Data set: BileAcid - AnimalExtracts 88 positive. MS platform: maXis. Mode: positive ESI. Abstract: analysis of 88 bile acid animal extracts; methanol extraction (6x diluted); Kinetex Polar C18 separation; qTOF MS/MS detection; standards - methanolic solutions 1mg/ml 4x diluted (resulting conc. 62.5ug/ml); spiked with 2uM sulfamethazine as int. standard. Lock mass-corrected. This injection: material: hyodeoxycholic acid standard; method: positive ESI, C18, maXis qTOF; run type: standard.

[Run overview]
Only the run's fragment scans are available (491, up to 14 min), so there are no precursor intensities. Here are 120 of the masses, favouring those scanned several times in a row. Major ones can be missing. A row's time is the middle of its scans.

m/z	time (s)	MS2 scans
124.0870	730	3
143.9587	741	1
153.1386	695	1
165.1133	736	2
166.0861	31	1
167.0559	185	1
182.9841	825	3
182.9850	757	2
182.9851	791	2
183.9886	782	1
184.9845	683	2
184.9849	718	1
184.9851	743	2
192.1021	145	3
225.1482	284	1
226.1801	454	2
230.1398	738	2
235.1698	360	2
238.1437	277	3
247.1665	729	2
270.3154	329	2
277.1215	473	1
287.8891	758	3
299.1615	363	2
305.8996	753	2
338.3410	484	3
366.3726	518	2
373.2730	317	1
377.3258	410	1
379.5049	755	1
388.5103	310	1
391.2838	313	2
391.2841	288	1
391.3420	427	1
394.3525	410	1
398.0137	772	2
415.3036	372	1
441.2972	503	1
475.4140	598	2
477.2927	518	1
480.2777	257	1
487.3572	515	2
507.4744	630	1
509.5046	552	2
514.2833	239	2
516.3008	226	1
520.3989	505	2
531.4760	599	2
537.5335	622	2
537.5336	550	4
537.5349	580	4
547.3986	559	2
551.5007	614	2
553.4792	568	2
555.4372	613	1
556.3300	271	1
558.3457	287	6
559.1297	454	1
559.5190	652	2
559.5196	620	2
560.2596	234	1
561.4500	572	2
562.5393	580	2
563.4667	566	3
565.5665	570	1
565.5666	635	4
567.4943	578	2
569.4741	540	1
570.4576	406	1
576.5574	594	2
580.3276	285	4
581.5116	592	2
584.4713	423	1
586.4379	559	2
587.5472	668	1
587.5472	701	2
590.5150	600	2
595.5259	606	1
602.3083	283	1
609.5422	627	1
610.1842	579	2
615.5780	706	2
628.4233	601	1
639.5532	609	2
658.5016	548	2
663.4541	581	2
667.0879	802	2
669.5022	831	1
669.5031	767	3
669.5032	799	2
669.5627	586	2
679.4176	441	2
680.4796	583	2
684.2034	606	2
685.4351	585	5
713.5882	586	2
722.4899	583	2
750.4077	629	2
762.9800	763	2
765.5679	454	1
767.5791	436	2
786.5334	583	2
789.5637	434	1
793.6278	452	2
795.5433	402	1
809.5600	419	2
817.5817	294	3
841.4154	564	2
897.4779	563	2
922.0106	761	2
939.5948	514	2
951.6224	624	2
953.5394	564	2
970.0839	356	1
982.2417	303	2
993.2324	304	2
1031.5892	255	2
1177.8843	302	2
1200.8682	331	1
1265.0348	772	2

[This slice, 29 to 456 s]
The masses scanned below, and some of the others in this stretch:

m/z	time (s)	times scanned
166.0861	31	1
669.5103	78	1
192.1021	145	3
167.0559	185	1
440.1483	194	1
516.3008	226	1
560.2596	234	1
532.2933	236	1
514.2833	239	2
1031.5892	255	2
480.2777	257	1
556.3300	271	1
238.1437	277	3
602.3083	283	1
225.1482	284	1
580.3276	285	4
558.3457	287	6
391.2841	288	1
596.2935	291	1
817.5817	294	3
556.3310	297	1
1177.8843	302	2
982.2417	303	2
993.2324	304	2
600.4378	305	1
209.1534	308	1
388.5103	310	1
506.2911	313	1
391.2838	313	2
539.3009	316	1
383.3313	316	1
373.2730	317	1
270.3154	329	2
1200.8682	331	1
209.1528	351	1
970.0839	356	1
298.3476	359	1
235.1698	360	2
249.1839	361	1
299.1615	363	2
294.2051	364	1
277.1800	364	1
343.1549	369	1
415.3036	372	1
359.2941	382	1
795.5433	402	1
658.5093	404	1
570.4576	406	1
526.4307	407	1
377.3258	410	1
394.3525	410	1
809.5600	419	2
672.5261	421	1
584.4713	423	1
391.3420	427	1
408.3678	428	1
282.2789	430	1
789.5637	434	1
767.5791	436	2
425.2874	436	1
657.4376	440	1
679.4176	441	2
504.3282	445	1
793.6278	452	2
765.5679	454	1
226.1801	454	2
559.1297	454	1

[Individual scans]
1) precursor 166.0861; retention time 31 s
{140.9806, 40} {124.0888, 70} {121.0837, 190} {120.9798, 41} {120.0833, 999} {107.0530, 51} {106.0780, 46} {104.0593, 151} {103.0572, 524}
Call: Ion formula C9H12NO2+; adduct and structure open. A better scan would help confirm this.

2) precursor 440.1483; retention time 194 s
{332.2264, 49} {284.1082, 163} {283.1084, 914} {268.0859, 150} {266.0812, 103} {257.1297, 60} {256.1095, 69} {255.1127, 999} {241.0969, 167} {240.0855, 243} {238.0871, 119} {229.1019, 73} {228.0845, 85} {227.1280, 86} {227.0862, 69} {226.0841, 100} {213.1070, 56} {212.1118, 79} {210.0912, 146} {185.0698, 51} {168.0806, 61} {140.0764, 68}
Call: Formula candidates: C19H26N3O7S+ 0.64. Top candidate: [M+H]+ of C19H25N3O7S. Under C19H26N3O7S+: assigned product ions: 283.1084 C16H15N2O3+, 268.0859 C9H18NO6S+, 255.1127 C15H15N2O2+, 241.0969 C14H13N2O2+, 240.0855 C11H14NO5+, 228.0845 C14H14NS+, 227.1280 C12H19O4+, 213.1070 C6H17N2O6+, 212.1118 C7H18NO6+.

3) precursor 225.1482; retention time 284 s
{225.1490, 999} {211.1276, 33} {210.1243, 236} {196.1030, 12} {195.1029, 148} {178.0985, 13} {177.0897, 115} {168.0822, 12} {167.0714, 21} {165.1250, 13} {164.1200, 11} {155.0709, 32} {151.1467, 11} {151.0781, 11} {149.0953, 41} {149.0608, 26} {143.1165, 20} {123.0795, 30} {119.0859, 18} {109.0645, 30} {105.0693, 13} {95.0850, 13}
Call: Tentative composition C13H21O3+. A better scan would help confirm this.
Fragment ions:
- 95.0850 C7H11+ (loss of C6H10O3)
- 105.0693 C8H9+ (loss of C5H12O3)
- 109.0645 C7H9O+ (loss of C6H12O2)
- 119.0859 C9H11+ (loss of C4H10O3)
- 123.0795 C8H11O+ (loss of C5H10O2)
- 149.0953 C10H13O+ (loss of C3H8O2)
- 155.0709 C8H11O3+ (loss of C5H10)
- 210.1243 C12H18O3+•
- 225.1490 precursor
Chance of each structure for C13H20O3 [M+H]+:
- Methyl jasmonate, CCC=CCC1C(=O)CCC1CC(=O)OC, p=0.16
- none of these, p=0.84

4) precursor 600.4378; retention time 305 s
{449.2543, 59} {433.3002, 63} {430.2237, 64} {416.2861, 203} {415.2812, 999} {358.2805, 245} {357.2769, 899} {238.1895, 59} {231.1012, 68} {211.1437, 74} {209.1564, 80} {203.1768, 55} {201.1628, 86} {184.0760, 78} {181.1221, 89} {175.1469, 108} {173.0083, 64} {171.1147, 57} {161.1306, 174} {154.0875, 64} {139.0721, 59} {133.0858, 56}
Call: By mass alone: 173.0083 C6H5O6+, 133.0858 C6H13O3+.

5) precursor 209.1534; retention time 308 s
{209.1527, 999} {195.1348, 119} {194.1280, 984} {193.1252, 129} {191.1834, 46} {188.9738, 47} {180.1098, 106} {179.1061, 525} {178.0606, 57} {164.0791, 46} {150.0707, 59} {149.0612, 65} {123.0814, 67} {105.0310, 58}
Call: Tentative composition C13H21O2+. The call may need more than this one scan.

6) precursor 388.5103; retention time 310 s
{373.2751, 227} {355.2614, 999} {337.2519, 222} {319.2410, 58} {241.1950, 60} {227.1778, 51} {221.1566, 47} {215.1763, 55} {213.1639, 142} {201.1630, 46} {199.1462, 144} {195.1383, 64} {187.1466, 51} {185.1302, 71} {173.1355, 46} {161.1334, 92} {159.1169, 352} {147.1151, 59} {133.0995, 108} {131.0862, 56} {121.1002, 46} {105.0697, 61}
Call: By mass alone: 159.1169 C12H15+, 131.0862 C10H11+, 105.0697 C8H9+.

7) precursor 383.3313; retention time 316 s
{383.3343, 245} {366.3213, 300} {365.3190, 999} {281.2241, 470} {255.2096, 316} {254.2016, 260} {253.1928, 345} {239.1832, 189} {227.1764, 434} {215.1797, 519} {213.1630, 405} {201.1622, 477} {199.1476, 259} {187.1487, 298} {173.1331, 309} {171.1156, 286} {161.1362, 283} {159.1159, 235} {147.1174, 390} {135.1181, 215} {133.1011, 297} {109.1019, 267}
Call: Ion C27H43O+, likely [M+H-2H2O]+ of C27H46O3; structure open. Likely class: Steroids and steroid derivatives.
Fragment ions:
- 109.1019 C8H13+
- 133.1011 C10H13+
- 147.1174 C11H15+
- 159.1159 C12H15+
- 173.1331 C13H17+
- 187.1487 C14H19+ (loss of C13H24O)
- 199.1476 C15H19+ (loss of C12H24O)
- 213.1630 C16H21+ (loss of C11H22O)
- 215.1797 C16H23+ (loss of C11H20O)
- 254.2016 C19H26+•
- 255.2096 C19H27+ (loss of C8H16O)
- 365.3190 C27H41+ (loss of H2O)
- 383.3343 precursor
Chance of each structure for C27H46O3 [M+H-2H2O]+:
- CC(C)=CCCC(C)C1CCC2C3C(O)CC4CC(O)CCC4(C)C3CC(O)C12C, p=0.11
- none of these, p=0.89

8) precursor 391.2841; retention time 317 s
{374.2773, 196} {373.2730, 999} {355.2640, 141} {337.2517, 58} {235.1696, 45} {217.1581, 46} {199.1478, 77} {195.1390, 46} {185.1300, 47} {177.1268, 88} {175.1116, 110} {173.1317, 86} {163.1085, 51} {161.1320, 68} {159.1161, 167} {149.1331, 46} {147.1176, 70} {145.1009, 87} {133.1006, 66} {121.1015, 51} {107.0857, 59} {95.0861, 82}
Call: [M+H]+ of C24H38O4; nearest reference CC(CCC(=O)O)C1CCC2C3CC(=O)C4CC(O)CCC4(C)C3CCC12C, or a close isomer. Belongs to Lipids and lipid-like molecules > Steroids and steroid derivatives.
Fragment ions:
- 95.0861 C7H11+
- 107.0857 C8H11+
- 121.1015 C9H13+
- 133.1006 C10H13+
- 145.1009 C11H13+
- 147.1176 C11H15+
- 149.1331 C11H17+
- 159.1161 C12H15+
- 161.1320 C12H17+
- 173.1317 C13H17+
- 175.1116 C12H15O+
- 177.1268 C12H17O+
- 199.1478 C15H19+ (loss of C9H20O4)
- 235.1696 C15H23O2+ (loss of C9H16O2)
- 355.2640 C24H35O2+ (loss of 2 H2O)
- 373.2730 C24H37O3+ (loss of H2O)

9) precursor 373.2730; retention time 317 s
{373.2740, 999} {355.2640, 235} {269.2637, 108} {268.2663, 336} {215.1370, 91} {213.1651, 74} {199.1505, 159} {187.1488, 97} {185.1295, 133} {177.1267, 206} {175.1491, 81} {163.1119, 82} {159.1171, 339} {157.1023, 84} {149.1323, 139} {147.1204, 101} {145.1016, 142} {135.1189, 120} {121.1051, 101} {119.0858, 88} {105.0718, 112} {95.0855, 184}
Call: Appears at about the same time as scan 8, and the two masses fit one molecule, C24H38O4, as [M+H]+ there and [M+H-H2O]+ here. That would make the ion C24H37O3+.

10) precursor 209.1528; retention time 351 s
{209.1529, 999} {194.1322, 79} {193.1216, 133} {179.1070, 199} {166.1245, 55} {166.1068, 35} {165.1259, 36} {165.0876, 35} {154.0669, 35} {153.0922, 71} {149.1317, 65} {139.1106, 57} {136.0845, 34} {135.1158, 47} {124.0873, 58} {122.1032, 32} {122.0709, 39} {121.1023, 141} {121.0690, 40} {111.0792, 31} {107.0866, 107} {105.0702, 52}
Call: Ion formula C13H21O2+; adduct and structure open. A better scan would help confirm this.

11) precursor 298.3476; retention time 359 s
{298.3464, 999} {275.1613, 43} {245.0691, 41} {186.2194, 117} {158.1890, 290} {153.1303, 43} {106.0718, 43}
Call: Tentative composition C20H44N+. A better scan would help confirm this.

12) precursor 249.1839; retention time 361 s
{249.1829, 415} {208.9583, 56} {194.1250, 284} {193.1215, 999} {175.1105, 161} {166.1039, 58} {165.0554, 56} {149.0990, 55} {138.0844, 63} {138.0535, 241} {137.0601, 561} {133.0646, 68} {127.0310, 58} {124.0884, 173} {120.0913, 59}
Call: Formula candidates: C16H25O2+ 0.36. Losses from the precursor: C4H8 to 193.1215. By mass alone: 137.0601 C8H9O2+.

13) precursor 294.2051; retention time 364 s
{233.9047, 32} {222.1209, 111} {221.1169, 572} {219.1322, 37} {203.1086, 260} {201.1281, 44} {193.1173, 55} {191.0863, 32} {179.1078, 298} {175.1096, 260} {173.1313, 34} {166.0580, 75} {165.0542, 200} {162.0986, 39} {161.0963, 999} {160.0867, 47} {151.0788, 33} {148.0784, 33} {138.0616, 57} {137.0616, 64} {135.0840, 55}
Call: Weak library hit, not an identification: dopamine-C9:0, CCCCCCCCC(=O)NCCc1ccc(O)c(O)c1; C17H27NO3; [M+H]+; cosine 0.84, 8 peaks. Formula candidates: C17H28NO3+ 0.22.

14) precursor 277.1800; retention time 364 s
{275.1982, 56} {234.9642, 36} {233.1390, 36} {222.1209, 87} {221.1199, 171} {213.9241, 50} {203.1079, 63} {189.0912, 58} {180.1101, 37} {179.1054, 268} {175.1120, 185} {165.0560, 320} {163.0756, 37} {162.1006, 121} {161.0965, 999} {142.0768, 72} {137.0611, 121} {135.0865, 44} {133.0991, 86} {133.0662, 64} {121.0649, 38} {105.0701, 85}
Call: Tentative composition C17H25O3+. The call may need more than this one scan.
Fragment ions:
- 105.0701 C8H9+ (loss of C9H16O3)
- 161.0965 C11H13O+ (loss of C6H12O2)
- 175.1120 C12H15O+ (loss of C5H10O2)
- 189.0912 C12H13O2+ (loss of C5H12O)

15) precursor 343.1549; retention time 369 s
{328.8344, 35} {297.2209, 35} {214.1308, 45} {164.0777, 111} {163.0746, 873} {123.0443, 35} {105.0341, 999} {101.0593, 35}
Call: [M+H]+ of C20H22O5; best candidate, uncertain: Di(propylene glycol) dibenzoate, CC(COCC(C)OC(=O)c1ccccc1)OC(=O)c1ccccc1. Likely class: Benzene and substituted derivatives.
Fragment ions:
- 105.0341 C7H5O+
- 163.0746 C10H11O2+ (loss of C10H12O3)
Chance of each structure for C20H22O5 [M+H]+:
- Di(propylene glycol) dibenzoate, CC(COCC(C)OC(=O)c1ccccc1)OC(=O)c1ccccc1, p=0.60
- 2-(2-benzoyloxypropoxy)propyl benzoate, CC(COC(=O)c1ccccc1)OCC(C)OC(=O)c1ccccc1, p=0.11
- 3-(3-benzoyloxypropoxy)propyl benzoate, O=C(OCCCOCCCOC(=O)c1ccccc1)c1ccccc1, p=0.10
- 2-(1-benzoyloxypropan-2-yloxy)propyl benzoate, CC(COC(=O)c1ccccc1)OC(C)COC(=O)c1ccccc1, p=0.09
- none of these, p=0.10

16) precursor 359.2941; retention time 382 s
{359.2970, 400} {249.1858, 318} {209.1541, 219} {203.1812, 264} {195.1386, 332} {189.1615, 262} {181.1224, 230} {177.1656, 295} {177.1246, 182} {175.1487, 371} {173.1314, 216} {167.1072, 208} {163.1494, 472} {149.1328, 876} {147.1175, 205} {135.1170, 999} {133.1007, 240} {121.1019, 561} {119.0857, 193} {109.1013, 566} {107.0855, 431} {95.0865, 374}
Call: [M+H-H2O]+ of C24H40O3; best candidate, uncertain: Lithocholic acid, CC(CCC(=O)O)C1CCC2C3CCC4CC(O)CCC4(C)C3CCC12C.
Fragment ions:
- 107.0855 C8H11+
- 109.1013 C8H13+
- 119.0857 C9H11+
- 121.1019 C9H13+
- 133.1007 C10H13+
- 135.1170 C10H15+
- 147.1175 C11H15+
- 149.1328 C11H17+
- 167.1072 C10H15O2+ (loss of C14H24)
- 175.1487 C13H19+ (loss of C11H20O2)
- 181.1224 C11H17O2+ (loss of C13H22)
- 195.1386 C12H19O2+ (loss of C12H20)
- 209.1541 C13H21O2+ (loss of C11H18)
- 249.1858 C16H25O2+ (loss of C8H14)
- 359.2970 precursor
Chance of each structure for C24H40O3 [M+H-H2O]+:
- Lithocholic acid, CC(CCC(=O)O)C1CCC2C3CCC4CC(O)CCC4(C)C3CCC12C, p=0.59
- CC(CCC(=O)O)C1CCC2C3CCC4CCCC(O)C4(C)C3CCC12C, p=0.04
- 7alpha-Hydroxy-5beta-cholan-24-oic Acid, CC(CCC(=O)O)C1CCC2C3C(O)CC4CCCCC4(C)C3CCC12C, p=0.03
- none of these, p=0.34

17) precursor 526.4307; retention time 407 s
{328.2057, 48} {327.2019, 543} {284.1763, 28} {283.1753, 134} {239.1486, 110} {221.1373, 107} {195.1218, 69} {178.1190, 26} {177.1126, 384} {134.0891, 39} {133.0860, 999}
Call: Ion C27H60NO8+, likely [M+NH4]+ of C27H56O8; structure open. Likely class: Organooxygen compounds.
Fragment ions:
- 195.1218 C8H19O5+
- 239.1486 C10H23O6+
- 283.1753 C12H27O7+
- 327.2019 C14H31O8+ (loss of C13H29N)
Chance of each structure for C27H56O8 [M+NH4]+:
- CCCCCCCCCCCCCOCCOCCOCCOCCOCCOCCOCCO, p=0.17
- CCCCCCCCCCCC(C)OCCOCCOCCOCCOCCOCCOCCO (in silico), p=0.09
- none of these, p=0.74

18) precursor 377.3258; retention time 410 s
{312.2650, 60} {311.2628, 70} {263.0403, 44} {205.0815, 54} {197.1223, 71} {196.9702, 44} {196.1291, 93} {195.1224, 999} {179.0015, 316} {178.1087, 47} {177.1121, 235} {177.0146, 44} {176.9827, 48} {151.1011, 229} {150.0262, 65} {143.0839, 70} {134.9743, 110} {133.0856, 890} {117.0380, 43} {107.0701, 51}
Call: Ion formula C21H45O5+; adduct and structure open. Another ion of the same compound would help confirm this.
Fragment ions:
- 107.0701 C4H11O3+
- 195.1224 C8H19O5+ (loss of C13H26)

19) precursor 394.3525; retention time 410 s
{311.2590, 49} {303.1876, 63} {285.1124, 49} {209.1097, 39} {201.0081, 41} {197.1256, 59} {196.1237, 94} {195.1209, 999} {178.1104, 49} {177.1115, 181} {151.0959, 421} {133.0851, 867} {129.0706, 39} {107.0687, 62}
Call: Tentative composition C21H48NO5+. Another ion of the same compound would help confirm this.
Fragment ions:
- 151.0959 C6H15O4+

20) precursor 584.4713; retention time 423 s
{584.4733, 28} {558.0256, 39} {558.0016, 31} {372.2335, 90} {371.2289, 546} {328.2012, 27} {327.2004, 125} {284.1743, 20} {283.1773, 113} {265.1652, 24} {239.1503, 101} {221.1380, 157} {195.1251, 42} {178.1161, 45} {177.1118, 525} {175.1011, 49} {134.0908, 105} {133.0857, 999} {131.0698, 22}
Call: Tentative composition C30H66NO9+.
Fragment ions:
- 133.0857 C6H13O3+
- 177.1118 C8H17O4+
- 221.1380 C10H21O5+
- 239.1503 C13H21NO3+•
- 283.1773 C15H25NO4+•
- 327.2004 C14H31O8+
- 371.2289 C16H35O9+
- 584.4733 precursor
Chance of each structure for C30H62O9 [M+NH4]+:
- CCCCCCCCCCCCCCOCCOCCOCCOCCOCCOCCOCCOCCO, p=0.47
- none of these, p=0.53

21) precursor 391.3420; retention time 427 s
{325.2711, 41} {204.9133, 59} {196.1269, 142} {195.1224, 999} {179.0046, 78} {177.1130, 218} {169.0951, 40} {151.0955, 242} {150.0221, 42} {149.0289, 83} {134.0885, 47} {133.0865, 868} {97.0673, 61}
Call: Ion formula C22H47O5+; adduct and structure open. Another ion of the same compound would help confirm this.
Fragment ions:
- 151.0955 C6H15O4+
- 195.1224 C8H19O5+ (loss of C14H28)

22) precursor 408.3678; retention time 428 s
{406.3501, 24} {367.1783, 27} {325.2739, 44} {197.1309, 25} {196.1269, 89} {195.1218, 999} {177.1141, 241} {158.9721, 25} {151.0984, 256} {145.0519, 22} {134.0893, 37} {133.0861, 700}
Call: Ion C22H50NO5+, likely [M+NH4]+ of C22H46O5; structure open. Likely class: Organooxygen compounds.
Fragment ions:
- 195.1218 C8H19O5+
Chance of each structure for C22H46O5 [M+NH4]+:
- 2-[2-[2-(2-tetradecoxyethoxy)ethoxy]ethoxy]ethanol, CCCCCCCCCCCCCCOCCOCCOCCOCCO, p=0.47
- CCCCCCCCCCC(C)CCOCCOCCOCCOCCO (in silico), p=0.03
- none of these, p=0.50

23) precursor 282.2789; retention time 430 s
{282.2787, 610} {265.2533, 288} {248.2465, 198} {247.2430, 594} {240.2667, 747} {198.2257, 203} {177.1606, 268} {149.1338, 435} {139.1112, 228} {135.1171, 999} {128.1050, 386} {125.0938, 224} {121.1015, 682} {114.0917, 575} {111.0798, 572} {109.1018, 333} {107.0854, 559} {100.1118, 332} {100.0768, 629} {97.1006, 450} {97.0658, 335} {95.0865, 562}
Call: Ion C18H36NO+, likely [M+H]+ of C18H35NO; structure open. Likely class: Fatty Acyls.
Fragment ions:
- 97.1006 C7H13+ (loss of C11H23NO)
- 100.1118 C6H14N+ (loss of C12H22O)
- 107.0854 C8H11+
- 109.1018 C8H13+ (loss of C10H23NO)
- 111.0798 C7H11O+ (loss of C11H25N)
- 114.0917 C6H12NO+ (loss of C12H24)
- 121.1015 C9H13+
- 135.1171 C10H15+
- 139.1112 C9H15O+ (loss of C9H21N)
- 247.2430 C18H31+ (loss of H2O + NH3)
- 265.2533 C18H33O+ (loss of NH3)
- 282.2787 precursor

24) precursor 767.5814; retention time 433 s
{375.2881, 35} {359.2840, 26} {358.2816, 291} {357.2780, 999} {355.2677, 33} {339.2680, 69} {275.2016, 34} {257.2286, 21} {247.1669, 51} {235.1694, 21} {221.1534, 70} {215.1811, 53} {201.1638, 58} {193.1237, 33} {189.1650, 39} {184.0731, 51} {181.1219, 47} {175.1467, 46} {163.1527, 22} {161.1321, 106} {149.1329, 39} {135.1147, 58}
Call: Ion C48H79O7+, likely [M+H]+ of C48H78O7; structure open.
Fragment ions:
- 161.1321 C12H17+
- 181.1219 C11H17O2+
- 201.1638 C15H21+
- 221.1534 C14H21O2+
- 339.2680 C24H35O+
- 357.2780 C24H37O2+
Chance of each structure for C48H78O7 [M+H]+:
- CC(CCC(=O)OC1CCC2(C)C(C1)CC(O)C1C2CCC2(C)C(C(C)CCC(=O)O)CCC12)C1CCC2C3C(O)CC4CC(O)CCC4(C)C3CCC12C, p=0.12
- CC(CCC(=O)OC1CCC2(C)C(CCC3C2CC(O)C2(C)C(C(C)CCC(=O)O)CCC32)C1)C1CCC2C3CCC4CC(O)CCC4(C)C3CC(O)C12C, p=0.08
- CC(CCC(=O)O)C1CCC2C3C(O)CC4CC(OC(=O)CCC(C)C5CCC6C7CCC8CC(O)CCC8(C)C7CC(O)C56C)CCC4(C)C3CCC12C, p=0.03
- CC(CCC(=O)OC1CCC2(C)C(C1)CC(O)C1C2CCC2(C)C(C(C)CCC(=O)O)CCC12)C1CCC2C3CC(O)C4CC(O)CCC4(C)C3CCC12C, p=0.03
- CC(CCC(=O)OC1CC2CC(O)CCC2(C)C2CCC3(C)C(C(C)CCC(=O)O)CCC3C12)C1CCC2C3C(O)CC4CC(O)CCC4(C)C3CCC12C, p=0.03
- none of these, p=0.71

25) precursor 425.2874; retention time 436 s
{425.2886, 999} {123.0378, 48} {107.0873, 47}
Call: Tentative composition C22H42NaO6+. Another ion of the same compound would help confirm this.

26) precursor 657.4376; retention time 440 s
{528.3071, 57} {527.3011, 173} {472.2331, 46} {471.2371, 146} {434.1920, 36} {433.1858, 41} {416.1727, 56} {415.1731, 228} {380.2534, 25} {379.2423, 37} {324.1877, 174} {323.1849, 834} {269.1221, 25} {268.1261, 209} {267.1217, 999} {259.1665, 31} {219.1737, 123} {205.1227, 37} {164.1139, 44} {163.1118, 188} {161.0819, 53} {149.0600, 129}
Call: [M+H]+ of C39H60O8; best candidate, uncertain: CC(C)(C)c1cc(CCC(=O)OCC(CO)(CO)COC(=O)CCc2cc(C(C)(C)C)c(O)c(C(C)(C)C)c2)cc(C(C)(C)C)c1O.
Fragment ions:
- 149.0600 C9H9O2+
- 163.1118 C11H15O+
- 219.1737 C15H23O+
- 267.1217 C14H19O5+
- 323.1849 C18H27O5+
- 415.1731 C23H27O7+
- 433.1858 C23H29O8+
- 471.2371 C27H35O7+ (loss of C12H26O)
- 527.3011 C31H43O7+ (loss of C8H18O)
Chance of each structure for C39H60O8 [M+H]+:
- CC(C)(C)c1cc(CCC(=O)OCC(CO)(CO)COC(=O)CCc2cc(C(C)(C)C)c(O)c(C(C)(C)C)c2)cc(C(C)(C)C)c1O, p=0.65
- CC(C)(C)c1cc(CCC(=O)OCC(C)(COC(=O)CCc2cc(C(C)(C)C)c(O)c(C(C)(C)C)c2)C(O)O)cc(C(C)(C)C)c1O, p=0.07
- none of these, p=0.28

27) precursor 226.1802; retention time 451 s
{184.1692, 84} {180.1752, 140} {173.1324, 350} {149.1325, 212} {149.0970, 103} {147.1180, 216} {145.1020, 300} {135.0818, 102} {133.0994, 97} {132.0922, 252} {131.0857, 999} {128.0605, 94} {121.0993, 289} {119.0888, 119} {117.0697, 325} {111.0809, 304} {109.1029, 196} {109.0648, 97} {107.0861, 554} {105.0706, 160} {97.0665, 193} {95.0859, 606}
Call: Ion formula C13H24NO2+; adduct and structure open.
Fragment ions:
- 95.0859 C7H11+ (loss of C6H13NO2)
- 105.0706 C8H9+
- 107.0861 C8H11+ (loss of C5H13NO2)
- 109.0648 C7H9O+ (loss of C6H15NO)
- 111.0809 C7H11O+ (loss of C6H13NO)
- 117.0697 C9H9+
- 131.0857 C10H11+
- 145.1020 C11H13+
- 149.0970 C10H13O+
- 149.1325 C11H17+ (loss of C2H7NO2)
- 173.1324 C13H17+ (loss of 2 H2O + NH3)
- 180.1752 C12H22N+ (loss of CH2O2)
- 184.1692 C11H22NO+ (loss of C2H2O)

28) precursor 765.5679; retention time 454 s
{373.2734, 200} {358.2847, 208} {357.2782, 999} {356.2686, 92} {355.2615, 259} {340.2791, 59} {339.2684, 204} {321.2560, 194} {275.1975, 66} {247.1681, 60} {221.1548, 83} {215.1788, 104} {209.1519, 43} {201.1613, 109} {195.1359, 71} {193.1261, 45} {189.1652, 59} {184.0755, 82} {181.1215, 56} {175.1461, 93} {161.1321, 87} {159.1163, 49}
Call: Tentative composition C48H77O7+. The call may need more than this one scan.
Fragment ions:
- 159.1163 C12H15+
- 161.1321 C12H17+
- 181.1215 C11H17O2+
- 215.1788 C16H23+
- 247.1681 C16H23O2+
- 321.2560 C24H33+
- 339.2684 C24H35O+
- 355.2615 C24H35O2+
- 357.2782 C24H37O2+
- 358.2847 C24H38O2+•
- 373.2734 C24H37O3+
Chance of each structure:
- CC(CCC(=O)OC1CCC2(C)C(C1)CC(O)C1C2CCC2(C)C(C(C)CCC(=O)O)CCC12)C1CCC2C3C(=O)CC4CC(O)CCC4(C)C3CCC12C as [M+H]+, p=0.12
- CC(CCC(=O)O)C1CCC2C3C(O)CC4CC(OC(=O)CCC(C)C5CCC6C7C(O)CC8CC(O)CCC8(C)C7CC(O)C56C)CCC4(C)C3CCC12C as [M+H-H2O]+, p=0.04
- none of these, p=0.84

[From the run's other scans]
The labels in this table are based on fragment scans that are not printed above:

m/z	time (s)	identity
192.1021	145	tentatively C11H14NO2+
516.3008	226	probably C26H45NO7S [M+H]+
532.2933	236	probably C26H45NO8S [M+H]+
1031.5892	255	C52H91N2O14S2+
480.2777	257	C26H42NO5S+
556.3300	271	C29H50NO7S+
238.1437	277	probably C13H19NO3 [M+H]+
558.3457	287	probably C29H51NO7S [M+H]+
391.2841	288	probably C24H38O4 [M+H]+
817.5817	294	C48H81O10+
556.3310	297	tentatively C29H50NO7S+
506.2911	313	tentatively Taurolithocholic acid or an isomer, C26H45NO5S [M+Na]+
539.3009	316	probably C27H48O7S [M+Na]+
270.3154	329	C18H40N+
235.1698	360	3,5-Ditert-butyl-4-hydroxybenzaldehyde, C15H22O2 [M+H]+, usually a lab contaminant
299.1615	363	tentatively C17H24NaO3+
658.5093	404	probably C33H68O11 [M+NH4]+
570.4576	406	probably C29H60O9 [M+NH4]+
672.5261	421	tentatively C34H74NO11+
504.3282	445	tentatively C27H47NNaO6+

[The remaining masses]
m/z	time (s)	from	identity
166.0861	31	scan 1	probably C9H12NO2+
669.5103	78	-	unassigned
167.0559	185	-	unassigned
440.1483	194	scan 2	unassigned
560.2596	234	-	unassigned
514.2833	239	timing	probably [M+H-H2O]+ of the molecule that gives 532.2933 (C26H45NO8S)
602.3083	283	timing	probably [M+2Na-H]+ of the molecule that gives 558.3457 (C29H51NO7S)
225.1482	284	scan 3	tentatively C13H21O3+
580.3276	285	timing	probably [M+Na]+ of the molecule that gives 558.3457 (C29H51NO7S)
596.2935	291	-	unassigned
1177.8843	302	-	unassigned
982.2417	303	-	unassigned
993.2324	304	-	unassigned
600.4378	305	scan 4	unassigned
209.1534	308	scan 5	tentatively C13H21O2+
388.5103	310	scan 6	unassigned
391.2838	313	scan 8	tentatively CC(CCC(=O)O)C1CCC2C3CC(=O)C4CC(O)CCC4(C)C3CCC12C or an isomer, C24H38O4 [M+H]+
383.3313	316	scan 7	probably C27H46O3 [M+H-2H2O]+
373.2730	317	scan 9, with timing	probably [M+H-H2O]+ of the molecule that gives 391.2838 (C24H38O4)
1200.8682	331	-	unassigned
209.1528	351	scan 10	probably C13H21O2+
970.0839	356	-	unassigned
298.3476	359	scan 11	tentatively C20H44N+
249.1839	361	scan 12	unassigned
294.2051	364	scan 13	unassigned
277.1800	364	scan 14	tentatively C17H25O3+
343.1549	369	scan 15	tentatively Di(propylene glycol) dibenzoate, C20H22O5 [M+H]+, usually a lab contaminant
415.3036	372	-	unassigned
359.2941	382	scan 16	tentatively Lithocholic acid, C24H40O3 [M+H-H2O]+
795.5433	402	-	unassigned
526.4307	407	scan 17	probably C27H56O8 [M+NH4]+
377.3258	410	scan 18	probably C21H45O5+
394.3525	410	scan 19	tentatively C21H48NO5+
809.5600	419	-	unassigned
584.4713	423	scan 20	tentatively C30H66NO9+
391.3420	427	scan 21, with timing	probably [M+H]+ of the molecule that gives 408.3678 (C22H46O5)
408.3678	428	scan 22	probably C22H46O5 [M+NH4]+
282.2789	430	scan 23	probably C18H35NO [M+H]+
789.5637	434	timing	probably [M+Na]+ of the molecule that gives 767.5791 (C48H78O7)
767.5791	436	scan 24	probably C48H78O7 [M+H]+
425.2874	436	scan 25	tentatively C22H42NaO6+
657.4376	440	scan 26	tentatively CC(C)(C)c1cc(CCC(=O)OCC(CO)(CO)COC(=O)CCc2cc(C(C)(C)C)c(O)c(C(C)(C)C)c2)cc(C(C)(C)C)c1O, C39H60O8 [M+H]+, usually a lab contaminant
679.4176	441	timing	probably [M+Na]+ of the molecule that gives 657.4376 (C39H60O8), usually a lab contaminant
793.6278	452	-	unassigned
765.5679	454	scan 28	tentatively C48H77O7+
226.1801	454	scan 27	C13H24NO2+
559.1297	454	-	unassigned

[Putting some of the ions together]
- At 236 s, 2 masses probably come from one molecule, C26H45NO8S: 532.2933 [M+H]+ and 514.2833 [M+H-H2O]+.
- At 287 s, 3 masses probably come from one molecule, C29H51NO7S: 558.3457 [M+H]+, 580.3276 [M+Na]+ and 602.3083 [M+2Na-H]+.
- At 313 s, 2 masses probably come from one molecule, tentatively CC(CCC(=O)O)C1CCC2C3CC(=O)C4CC(O)CCC4(C)C3CCC12C or an isomer (C24H38O4): 391.2838 [M+H]+ and 373.2730 [M+H-H2O]+.
- At 428 s, 2 masses probably come from one molecule, C22H46O5: 408.3678 [M+NH4]+ and 391.3420 [M+H]+.
- At 436 s, 2 masses probably come from one molecule, C48H78O7: 767.5791 [M+H]+ and 789.5637 [M+Na]+.
- At 440 s, 2 masses probably come from one molecule, tentatively CC(C)(C)c1cc(CCC(=O)OCC(CO)(CO)COC(=O)CCc2cc(C(C)(C)C)c(O)c(C(C)(C)C)c2)cc(C(C)(C)C)c1O (C39H60O8), usually a lab contaminant: 657.4376 [M+H]+ and 679.4176 [M+Na]+.